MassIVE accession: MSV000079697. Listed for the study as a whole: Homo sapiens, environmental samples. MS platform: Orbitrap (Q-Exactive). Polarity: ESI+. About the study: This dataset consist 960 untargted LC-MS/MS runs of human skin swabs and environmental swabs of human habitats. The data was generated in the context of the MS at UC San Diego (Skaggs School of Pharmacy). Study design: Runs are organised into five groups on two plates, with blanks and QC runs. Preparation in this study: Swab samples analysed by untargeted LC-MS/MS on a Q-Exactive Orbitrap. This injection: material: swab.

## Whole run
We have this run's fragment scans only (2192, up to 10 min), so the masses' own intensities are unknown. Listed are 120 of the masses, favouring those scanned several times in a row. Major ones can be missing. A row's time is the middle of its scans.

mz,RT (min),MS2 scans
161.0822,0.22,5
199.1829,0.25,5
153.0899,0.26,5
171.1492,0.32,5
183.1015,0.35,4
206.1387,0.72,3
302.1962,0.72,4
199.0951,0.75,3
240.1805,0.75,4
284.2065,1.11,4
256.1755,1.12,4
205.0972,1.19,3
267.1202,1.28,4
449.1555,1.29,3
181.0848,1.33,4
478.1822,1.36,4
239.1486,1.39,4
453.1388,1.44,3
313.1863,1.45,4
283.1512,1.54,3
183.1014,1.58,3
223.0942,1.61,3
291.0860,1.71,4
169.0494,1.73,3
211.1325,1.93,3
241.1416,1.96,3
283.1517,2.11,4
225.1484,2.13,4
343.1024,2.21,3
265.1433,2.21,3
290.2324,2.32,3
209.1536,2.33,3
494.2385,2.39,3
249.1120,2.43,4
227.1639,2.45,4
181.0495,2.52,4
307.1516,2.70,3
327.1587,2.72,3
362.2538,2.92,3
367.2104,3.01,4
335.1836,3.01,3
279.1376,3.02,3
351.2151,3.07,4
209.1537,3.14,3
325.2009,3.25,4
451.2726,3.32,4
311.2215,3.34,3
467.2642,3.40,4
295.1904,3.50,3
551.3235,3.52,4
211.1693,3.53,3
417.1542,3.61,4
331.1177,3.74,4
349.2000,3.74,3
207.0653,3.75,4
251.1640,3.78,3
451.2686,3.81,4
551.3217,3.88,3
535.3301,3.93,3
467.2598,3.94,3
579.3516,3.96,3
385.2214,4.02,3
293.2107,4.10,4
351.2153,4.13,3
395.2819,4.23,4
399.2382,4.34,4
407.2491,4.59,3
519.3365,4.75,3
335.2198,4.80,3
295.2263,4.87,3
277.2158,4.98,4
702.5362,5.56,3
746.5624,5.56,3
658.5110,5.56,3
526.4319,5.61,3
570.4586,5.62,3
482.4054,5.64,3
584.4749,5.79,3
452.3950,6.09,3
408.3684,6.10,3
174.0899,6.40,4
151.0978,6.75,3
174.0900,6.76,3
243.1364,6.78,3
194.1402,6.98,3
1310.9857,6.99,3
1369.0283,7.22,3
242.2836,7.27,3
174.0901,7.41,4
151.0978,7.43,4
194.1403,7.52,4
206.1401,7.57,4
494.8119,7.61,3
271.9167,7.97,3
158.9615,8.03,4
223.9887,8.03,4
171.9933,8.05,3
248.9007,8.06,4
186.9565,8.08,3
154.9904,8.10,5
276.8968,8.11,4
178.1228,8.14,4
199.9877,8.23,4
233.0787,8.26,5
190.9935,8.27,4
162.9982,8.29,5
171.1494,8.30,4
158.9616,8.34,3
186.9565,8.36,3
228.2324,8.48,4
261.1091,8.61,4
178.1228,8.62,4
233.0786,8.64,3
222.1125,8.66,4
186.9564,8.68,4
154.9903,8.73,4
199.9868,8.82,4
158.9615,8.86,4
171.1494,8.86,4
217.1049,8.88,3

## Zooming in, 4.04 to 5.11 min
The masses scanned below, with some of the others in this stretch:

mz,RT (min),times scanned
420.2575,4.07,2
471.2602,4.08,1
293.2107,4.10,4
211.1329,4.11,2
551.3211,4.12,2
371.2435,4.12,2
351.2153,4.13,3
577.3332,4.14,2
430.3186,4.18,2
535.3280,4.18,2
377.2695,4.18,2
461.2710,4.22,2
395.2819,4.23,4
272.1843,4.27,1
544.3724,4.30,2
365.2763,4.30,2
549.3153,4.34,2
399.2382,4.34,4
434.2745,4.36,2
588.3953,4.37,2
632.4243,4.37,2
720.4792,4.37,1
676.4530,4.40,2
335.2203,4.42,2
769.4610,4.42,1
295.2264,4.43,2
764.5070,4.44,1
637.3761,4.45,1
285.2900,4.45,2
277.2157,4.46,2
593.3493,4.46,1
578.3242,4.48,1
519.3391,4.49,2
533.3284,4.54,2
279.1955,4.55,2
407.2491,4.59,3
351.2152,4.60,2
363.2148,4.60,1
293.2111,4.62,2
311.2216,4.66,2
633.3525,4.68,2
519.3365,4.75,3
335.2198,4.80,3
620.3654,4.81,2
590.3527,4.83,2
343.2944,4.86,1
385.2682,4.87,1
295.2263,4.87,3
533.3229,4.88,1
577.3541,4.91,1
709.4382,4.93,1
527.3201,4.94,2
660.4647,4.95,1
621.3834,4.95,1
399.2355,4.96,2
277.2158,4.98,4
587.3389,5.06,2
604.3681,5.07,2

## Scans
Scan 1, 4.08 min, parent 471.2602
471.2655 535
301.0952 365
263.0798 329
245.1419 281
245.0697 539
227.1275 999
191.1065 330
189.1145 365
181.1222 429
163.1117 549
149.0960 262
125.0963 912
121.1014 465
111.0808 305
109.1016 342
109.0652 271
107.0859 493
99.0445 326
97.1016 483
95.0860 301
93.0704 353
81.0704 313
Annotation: Tentative formulas, best first: C25H35N4O5+ 0.22. Fragments with one fitting formula: 163.1117 C11H15O+, 149.0960 C10H13O+, 121.1014 C9H13+, 111.0808 C7H11O+, 109.1016 C8H13+, 109.0652 C7H9O+, 107.0859 C8H11+, 99.0445 C5H7O2+, 97.1016 C7H13+, 95.0860 C7H11+, 93.0704 C7H9+, 81.0704 C6H9+.

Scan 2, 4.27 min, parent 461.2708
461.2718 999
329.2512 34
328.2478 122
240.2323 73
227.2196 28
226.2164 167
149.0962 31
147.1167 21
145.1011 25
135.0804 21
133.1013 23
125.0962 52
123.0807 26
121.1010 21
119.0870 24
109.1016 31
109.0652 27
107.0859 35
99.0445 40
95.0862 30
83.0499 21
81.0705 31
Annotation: Best ion formula, uncertain: C19H37N6O7+. This spectrum alone may not be enough to confirm it. Confidence 0.67.
Ranked candidates for C19H33N5O7 [M+NH4]+: CC(=O)NC(C)C(=O)NC(C)C(=O)NC(C)C(=O)NC(C(=O)NC(C)C(=O)O)C(C)C (in silico) 10%; other 90%
Assigned peaks: 81.0705: C6H9+; 83.0499: C5H7O+; 95.0862: C7H11+; 99.0445: C5H7O2+; 107.0859: C8H11+; 109.0652: C7H9O+; 109.1016: C8H13+; 121.1010: C9H13+; 133.1013: C10H13+; 135.0804: C9H11O+; 145.1011: C11H13+; 147.1167: C11H15+; 149.0962: C10H13O+; 226.2164: C14H28NO+; 240.2323: C15H30NO+; 461.2718: C19H37N6O7+ (precursor)

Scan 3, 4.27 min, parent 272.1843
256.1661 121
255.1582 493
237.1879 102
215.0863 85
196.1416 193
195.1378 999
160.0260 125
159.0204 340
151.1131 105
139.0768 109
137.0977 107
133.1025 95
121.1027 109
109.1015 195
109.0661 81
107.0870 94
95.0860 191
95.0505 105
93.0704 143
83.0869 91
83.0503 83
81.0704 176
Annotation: Mass differences fit NH3 to 255.1582. Fragments with one fitting formula: 109.1015 C8H13+, 95.0860 C7H11+, 93.0704 C7H9+, 81.0704 C6H9+.

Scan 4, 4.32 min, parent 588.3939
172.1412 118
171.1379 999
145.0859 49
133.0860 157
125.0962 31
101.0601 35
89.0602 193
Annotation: [M+NH4]+ of C27H54O12; a weak lead is CCCCCCCC(=O)OCCOCCOCCOCCOCC(O)COCCOCCOCCOCCO or something close to it. Confidence 0.51. Likely class: Glycerolipids.
Ranked candidates for C27H54O12 [M+NH4]+: CCCCCCCC(=O)OCCOCCOCCOCCOCC(O)COCCOCCOCCOCCO 30%; CCCCCCCC(=O)OCCOCC(O)COCCOCCOCCOCCOCCOCCOCCO (in silico) 3%; other 67%
Assigned peaks: 89.0602: C4H9O2+; 133.0860: C6H13O3+; 145.0859: C7H13O3+; 171.1379: C10H19O2+

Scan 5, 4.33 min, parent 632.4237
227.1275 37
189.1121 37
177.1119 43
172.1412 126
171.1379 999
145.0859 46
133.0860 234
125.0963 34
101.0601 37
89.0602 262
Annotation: C29H62NO13+; most likely C29H58O13 as [M+NH4]+. No structure assigned. This scan alone may not settle the call. Confidence 0.75.
Ranked candidates for C29H58O13 [M+NH4]+: CCCCCCCC(=O)OCCOCCOCCOCCOCCOCC(O)COCCOCCOCCOCCO (in silico) 7%; CCCCCCCC(=O)OCCOCCOCCOCCOCCOCCOCCOCCOCCOCC(O)CO (in silico) 4%; other 89%
Assigned peaks: 89.0602: C4H9O2+; 133.0860: C6H13O3+; 145.0859: C7H13O3+; 171.1379: C10H19O2+; 177.1119: C8H17O4+

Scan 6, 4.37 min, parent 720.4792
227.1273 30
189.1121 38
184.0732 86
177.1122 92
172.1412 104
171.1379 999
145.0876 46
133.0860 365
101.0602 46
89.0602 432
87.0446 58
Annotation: Tentative formulas, best first: C37H71NO10P+ 0.24; C39H66N3O9+ 0.21. Fragments with one fitting formula: 171.1379 C10H19O2+, 133.0860 C6H13O3+, 89.0602 C4H9O2+, 87.0446 C4H7O2+. Often a marker: 133.0860 (polyethylene glycol unit), 89.0602 (polyethylene glycol unit); isomers are possible.

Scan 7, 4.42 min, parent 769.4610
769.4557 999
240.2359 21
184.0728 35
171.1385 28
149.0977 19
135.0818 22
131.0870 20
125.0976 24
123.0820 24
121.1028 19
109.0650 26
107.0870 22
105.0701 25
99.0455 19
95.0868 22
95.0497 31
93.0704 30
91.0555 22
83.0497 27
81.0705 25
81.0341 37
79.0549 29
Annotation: Fragments with one fitting formula: 171.1385 C10H19O2+, 109.0650 C7H9O+, 105.0701 C8H9+, 95.0497 C6H7O+, 93.0704 C7H9+, 83.0497 C5H7O+, 81.0705 C6H9+, 81.0341 C5H5O+, 79.0549 C6H7+.

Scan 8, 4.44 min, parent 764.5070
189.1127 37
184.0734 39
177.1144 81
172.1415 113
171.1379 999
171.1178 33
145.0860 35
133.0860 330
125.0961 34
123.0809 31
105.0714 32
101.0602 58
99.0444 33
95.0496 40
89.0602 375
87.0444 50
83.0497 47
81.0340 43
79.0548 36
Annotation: Fragments with one fitting formula: 171.1379 C10H19O2+, 133.0860 C6H13O3+, 101.0602 C5H9O2+, 89.0602 C4H9O2+, 87.0444 C4H7O2+. Often a marker: 133.0860 (polyethylene glycol unit), 89.0602 (polyethylene glycol unit); isomers are possible.

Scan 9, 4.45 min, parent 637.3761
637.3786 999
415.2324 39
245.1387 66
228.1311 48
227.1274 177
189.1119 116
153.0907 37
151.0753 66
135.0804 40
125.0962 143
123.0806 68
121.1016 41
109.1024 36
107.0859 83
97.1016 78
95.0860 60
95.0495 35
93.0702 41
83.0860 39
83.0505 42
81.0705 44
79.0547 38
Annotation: C29H58NaO13+; most likely C29H58O13 as [M+Na]+. No structure assigned. Another ion of the same compound would help confirm this. Confidence 0.82.
Assigned peaks: 79.0547: C6H7+; 81.0705: C6H9+; 83.0860: C6H11+; 93.0702: C7H9+; 95.0495: C6H7O+; 95.0860: C7H11+; 97.1016: C7H13+; 107.0859: C8H11+; 121.1016: C9H13+; 135.0804: C9H11O+; 151.0753: C9H11O2+; 153.0907: C9H13O2+; 189.1119: C9H17O4+; 227.1274: C12H19O4+; 245.1387: C12H21O5+; 637.3786: C29H58NaO13+ (precursor)

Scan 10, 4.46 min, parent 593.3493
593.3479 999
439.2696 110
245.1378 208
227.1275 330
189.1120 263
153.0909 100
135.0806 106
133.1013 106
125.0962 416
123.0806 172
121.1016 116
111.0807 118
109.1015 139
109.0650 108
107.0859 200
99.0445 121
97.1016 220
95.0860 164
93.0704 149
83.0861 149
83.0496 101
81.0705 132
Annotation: Tentative formulas, best first: C36H49O7+ 0.19. Fragments with one fitting formula: 135.0806 C9H11O+, 133.1013 C10H13+, 121.1016 C9H13+, 111.0807 C7H11O+, 109.1015 C8H13+, 109.0650 C7H9O+, 107.0859 C8H11+, 99.0445 C5H7O2+, 97.1016 C7H13+, 95.0860 C7H11+, 93.0704 C7H9+, 83.0861 C6H11+, 83.0496 C5H7O+, 81.0705 C6H9+.

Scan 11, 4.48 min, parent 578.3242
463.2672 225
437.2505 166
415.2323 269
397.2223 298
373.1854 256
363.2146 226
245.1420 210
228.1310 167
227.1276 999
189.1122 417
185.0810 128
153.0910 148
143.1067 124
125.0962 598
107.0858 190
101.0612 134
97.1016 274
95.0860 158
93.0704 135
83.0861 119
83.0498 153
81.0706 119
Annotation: Fragments with one fitting formula: 143.1067 C8H15O2+, 107.0858 C8H11+, 97.1016 C7H13+, 95.0860 C7H11+, 93.0704 C7H9+, 83.0861 C6H11+, 83.0498 C5H7O+, 81.0706 C6H9+.

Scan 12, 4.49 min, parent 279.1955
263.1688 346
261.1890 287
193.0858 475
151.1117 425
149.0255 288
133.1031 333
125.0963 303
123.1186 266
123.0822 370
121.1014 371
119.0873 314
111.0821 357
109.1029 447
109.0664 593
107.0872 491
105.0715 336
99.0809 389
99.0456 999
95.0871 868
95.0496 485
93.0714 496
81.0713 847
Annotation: Fragments with one fitting formula: 151.1117 C10H15O+, 121.1014 C9H13+, 99.0809 C6H11O+, 95.0496 C6H7O+.

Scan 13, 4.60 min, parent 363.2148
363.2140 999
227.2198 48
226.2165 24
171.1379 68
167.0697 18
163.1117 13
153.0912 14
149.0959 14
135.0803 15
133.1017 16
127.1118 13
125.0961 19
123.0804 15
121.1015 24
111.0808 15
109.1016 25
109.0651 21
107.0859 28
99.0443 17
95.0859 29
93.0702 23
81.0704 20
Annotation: Best ion formula, uncertain: C19H32NaO5+. Another ion of the same compound would help confirm this. Confidence 0.79.
Assigned peaks: 81.0704: C6H9+; 93.0702: C7H9+; 95.0859: C7H11+; 99.0443: C5H7O2+; 107.0859: C8H11+; 109.0651: C7H9O+; 109.1016: C8H13+; 111.0808: C7H11O+; 121.1015: C9H13+; 127.1118: C8H15O+; 133.1017: C10H13+; 135.0803: C9H11O+; 149.0959: C10H13O+; 153.0912: C9H13O2+; 163.1117: C11H15O+; 167.0697: C9H11O3+; 171.1379: C10H19O2+; 363.2140: C19H32NaO5+ (precursor)

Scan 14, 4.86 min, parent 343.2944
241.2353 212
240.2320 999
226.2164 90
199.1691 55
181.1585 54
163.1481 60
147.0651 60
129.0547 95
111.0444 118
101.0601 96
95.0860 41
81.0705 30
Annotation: Best ion formula, uncertain: C19H39N2O3+. Confidence 0.80.
Assigned peaks: 95.0860: C7H11+; 101.0601: C5H9O2+; 111.0444: C6H7O2+; 129.0547: C6H9O3+; 163.1481: C12H19+; 181.1585: C12H21O+; 199.1691: C12H23O2+; 226.2164: C14H28NO+; 240.2320: C15H30NO+

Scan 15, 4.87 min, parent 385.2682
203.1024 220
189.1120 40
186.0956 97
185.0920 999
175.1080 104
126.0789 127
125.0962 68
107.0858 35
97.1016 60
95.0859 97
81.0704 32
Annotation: Tentative formulas, best first: C20H37N2O5+ 0.14. Fragments with one fitting formula: 97.1016 C7H13+, 95.0859 C7H11+.

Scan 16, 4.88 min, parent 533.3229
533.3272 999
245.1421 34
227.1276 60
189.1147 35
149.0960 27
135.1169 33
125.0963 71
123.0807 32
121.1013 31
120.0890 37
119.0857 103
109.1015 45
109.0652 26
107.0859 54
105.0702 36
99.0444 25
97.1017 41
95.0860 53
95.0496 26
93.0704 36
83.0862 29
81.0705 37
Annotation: Tentative formulas, best first: C29H45N2O7+ 0.18. Fragments with one fitting formula: 149.0960 C10H13O+, 135.1169 C10H15+, 121.1013 C9H13+, 119.0857 C9H11+, 109.1015 C8H13+, 109.0652 C7H9O+, 107.0859 C8H11+, 105.0702 C8H9+, 99.0444 C5H7O2+, 97.1017 C7H13+, 95.0860 C7H11+, 95.0496 C6H7O+, 93.0704 C7H9+, 83.0862 C6H11+, 81.0705 C6H9+.

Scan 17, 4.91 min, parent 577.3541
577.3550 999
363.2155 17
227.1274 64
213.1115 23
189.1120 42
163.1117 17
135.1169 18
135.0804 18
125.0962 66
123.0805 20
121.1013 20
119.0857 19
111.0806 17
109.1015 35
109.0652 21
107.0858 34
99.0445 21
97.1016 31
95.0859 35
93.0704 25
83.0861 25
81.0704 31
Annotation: Tentatively CCCCCCCCC(=O)OCCOCCOCCOCCOCCOCCOCCOCCOCCO (C27H54O11, [M+Na]+). Another ion of the same compound would help confirm this. Confidence 0.56.
Assigned peaks: 81.0704: C6H9+; 83.0861: C6H11+; 93.0704: C7H9+; 95.0859: C7H11+; 97.1016: C7H13+; 99.0445: C5H7O2+; 107.0858: C8H11+; 109.0652: C7H9O+; 109.1015: C8H13+; 111.0806: C7H11O+; 119.0857: C9H11+; 121.1013: C9H13+; 135.0804: C9H11O+; 135.1169: C10H15+; 163.1117: C11H15O+; 189.1120: C9H17O4+; 213.1115: C11H17O4+; 227.1274: C12H19O4+; 577.3550: C27H54NaO11+ (precursor)

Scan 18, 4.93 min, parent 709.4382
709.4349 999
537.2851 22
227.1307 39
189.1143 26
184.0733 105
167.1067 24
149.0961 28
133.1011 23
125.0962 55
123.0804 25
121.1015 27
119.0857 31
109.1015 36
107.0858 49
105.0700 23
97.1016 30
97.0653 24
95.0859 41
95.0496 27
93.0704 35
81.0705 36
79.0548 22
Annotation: Fragments with one fitting formula: 149.0961 C10H13O+, 133.1011 C10H13+, 121.1015 C9H13+, 119.0857 C9H11+, 109.1015 C8H13+, 107.0858 C8H11+, 105.0700 C8H9+, 97.1016 C7H13+, 97.0653 C6H9O+, 95.0859 C7H11+, 95.0496 C6H7O+, 93.0704 C7H9+, 81.0705 C6H9+, 79.0548 C6H7+.

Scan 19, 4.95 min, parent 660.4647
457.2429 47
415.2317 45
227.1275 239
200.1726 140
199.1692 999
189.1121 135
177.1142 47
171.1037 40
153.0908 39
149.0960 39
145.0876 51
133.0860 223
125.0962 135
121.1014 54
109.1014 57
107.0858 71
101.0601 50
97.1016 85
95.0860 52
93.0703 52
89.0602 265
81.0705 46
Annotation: Fragments with one fitting formula: 133.0860 C6H13O3+, 121.1014 C9H13+, 109.1014 C8H13+, 107.0858 C8H11+, 101.0601 C5H9O2+, 97.1016 C7H13+, 95.0860 C7H11+, 93.0703 C7H9+, 89.0602 C4H9O2+. Often a marker: 133.0860 (polyethylene glycol unit), 89.0602 (polyethylene glycol unit); isomers are possible.

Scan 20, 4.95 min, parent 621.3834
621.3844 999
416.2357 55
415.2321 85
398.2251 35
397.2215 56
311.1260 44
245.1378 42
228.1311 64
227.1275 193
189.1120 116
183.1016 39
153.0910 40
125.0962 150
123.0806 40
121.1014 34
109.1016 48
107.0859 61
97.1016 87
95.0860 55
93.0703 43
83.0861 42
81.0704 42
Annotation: Best ion formula, uncertain: C29H58NaO12+. Another ion of the same compound would help confirm this. Confidence 0.71.
Assigned peaks: 81.0704: C6H9+; 83.0861: C6H11+; 93.0703: C7H9+; 95.0860: C7H11+; 97.1016: C7H13+; 107.0859: C8H11+; 109.1016: C8H13+; 121.1014: C9H13+; 153.0910: C9H13O2+; 183.1016: C10H15O3+; 189.1120: C9H17O4+; 227.1275: C12H19O4+; 245.1378: C12H21O5+; 415.2321: C19H36NaO8+; 621.3844: C29H58NaO12+ (precursor)

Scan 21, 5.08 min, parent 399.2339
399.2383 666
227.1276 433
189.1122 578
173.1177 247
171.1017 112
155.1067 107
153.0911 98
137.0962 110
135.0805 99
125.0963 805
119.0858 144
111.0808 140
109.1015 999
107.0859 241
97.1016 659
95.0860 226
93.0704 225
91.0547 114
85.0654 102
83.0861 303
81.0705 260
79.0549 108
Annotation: Tentative formulas, best first: C16H35N2O9+ 0.09. Fragments with one fitting formula: 173.1177 C9H17O3+, 171.1017 C9H15O3+, 155.1067 C9H15O2+, 137.0962 C9H13O+, 135.0805 C9H11O+, 119.0858 C9H11+, 111.0808 C7H11O+, 109.1015 C8H13+, 107.0859 C8H11+, 97.1016 C7H13+, 95.0860 C7H11+, 93.0704 C7H9+, 91.0547 C7H7+, 85.0654 C5H9O+, 83.0861 C6H11+, 81.0705 C6H9+, 79.0549 C6H7+.

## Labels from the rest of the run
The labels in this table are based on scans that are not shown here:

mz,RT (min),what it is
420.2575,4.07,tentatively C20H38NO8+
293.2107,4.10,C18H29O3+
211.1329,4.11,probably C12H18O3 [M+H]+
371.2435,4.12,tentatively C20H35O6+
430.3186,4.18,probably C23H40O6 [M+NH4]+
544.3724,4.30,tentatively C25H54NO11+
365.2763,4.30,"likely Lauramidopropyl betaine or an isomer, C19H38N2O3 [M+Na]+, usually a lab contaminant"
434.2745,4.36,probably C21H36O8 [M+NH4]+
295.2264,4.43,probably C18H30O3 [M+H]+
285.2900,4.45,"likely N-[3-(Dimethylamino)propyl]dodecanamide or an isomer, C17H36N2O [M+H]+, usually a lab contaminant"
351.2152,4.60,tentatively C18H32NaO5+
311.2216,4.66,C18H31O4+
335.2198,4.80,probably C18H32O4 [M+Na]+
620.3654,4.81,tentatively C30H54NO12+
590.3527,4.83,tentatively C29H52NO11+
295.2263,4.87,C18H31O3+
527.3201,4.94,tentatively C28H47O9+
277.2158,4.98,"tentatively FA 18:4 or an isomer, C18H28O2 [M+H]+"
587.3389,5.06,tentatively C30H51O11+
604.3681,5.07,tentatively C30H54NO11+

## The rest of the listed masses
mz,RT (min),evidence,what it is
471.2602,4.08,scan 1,not assigned
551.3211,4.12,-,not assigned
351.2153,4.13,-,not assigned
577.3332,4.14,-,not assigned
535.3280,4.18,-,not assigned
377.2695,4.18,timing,probably [M+H-2H2O]+ of the molecule that gives 430.3186 (C23H40O6)
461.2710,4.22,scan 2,tentatively C19H37N6O7+
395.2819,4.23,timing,probably [M+H-H2O]+ of the molecule that gives 430.3186 (C23H40O6)
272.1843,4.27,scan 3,not assigned
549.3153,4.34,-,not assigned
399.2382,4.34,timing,probably [M+H-H2O]+ of the molecule that gives 434.2745 (C21H36O8)
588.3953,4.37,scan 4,"tentatively CCCCCCCC(=O)OCCOCCOCCOCCOCC(O)COCCOCCOCCOCCO or an isomer, C27H54O12 [M+NH4]+, usually a lab contaminant"
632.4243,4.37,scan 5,probably C29H58O13 [M+NH4]+
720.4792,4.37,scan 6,not assigned
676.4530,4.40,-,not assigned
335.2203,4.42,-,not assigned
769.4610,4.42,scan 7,not assigned
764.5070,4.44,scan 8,not assigned
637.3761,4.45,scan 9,probably C29H58O13 [M+Na]+
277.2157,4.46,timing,probably [M+H-H2O]+ of the molecule that gives 295.2264 (C18H30O3)
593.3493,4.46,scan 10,not assigned
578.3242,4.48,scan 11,not assigned
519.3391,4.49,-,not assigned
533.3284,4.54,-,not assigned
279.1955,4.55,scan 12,not assigned
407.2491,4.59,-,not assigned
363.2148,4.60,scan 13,tentatively C19H32NaO5+
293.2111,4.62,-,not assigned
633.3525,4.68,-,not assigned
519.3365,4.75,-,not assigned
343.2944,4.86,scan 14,tentatively C19H39N2O3+
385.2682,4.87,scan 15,not assigned
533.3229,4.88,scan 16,not assigned
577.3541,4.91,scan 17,"tentatively CCCCCCCCC(=O)OCCOCCOCCOCCOCCOCCOCCOCCOCCO, C27H54O11 [M+Na]+, usually a lab contaminant"
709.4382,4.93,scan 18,not assigned
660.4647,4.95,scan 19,not assigned
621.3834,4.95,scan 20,tentatively C29H58NaO12+
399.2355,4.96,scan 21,not assigned

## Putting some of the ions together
- At 4.18 min, 3 masses probably come from one molecule, C23H40O6: 430.3186 [M+NH4]+, 395.2819 [M+H-H2O]+ and 377.2695 [M+H-2H2O]+.
- At 4.36 min, 2 masses probably come from one molecule, C21H36O8: 434.2745 [M+NH4]+ and 399.2382 [M+H-H2O]+.
- At 4.43 min, 2 masses probably come from one molecule, C18H30O3: 295.2264 [M+H]+ and 277.2157 [M+H-H2O]+.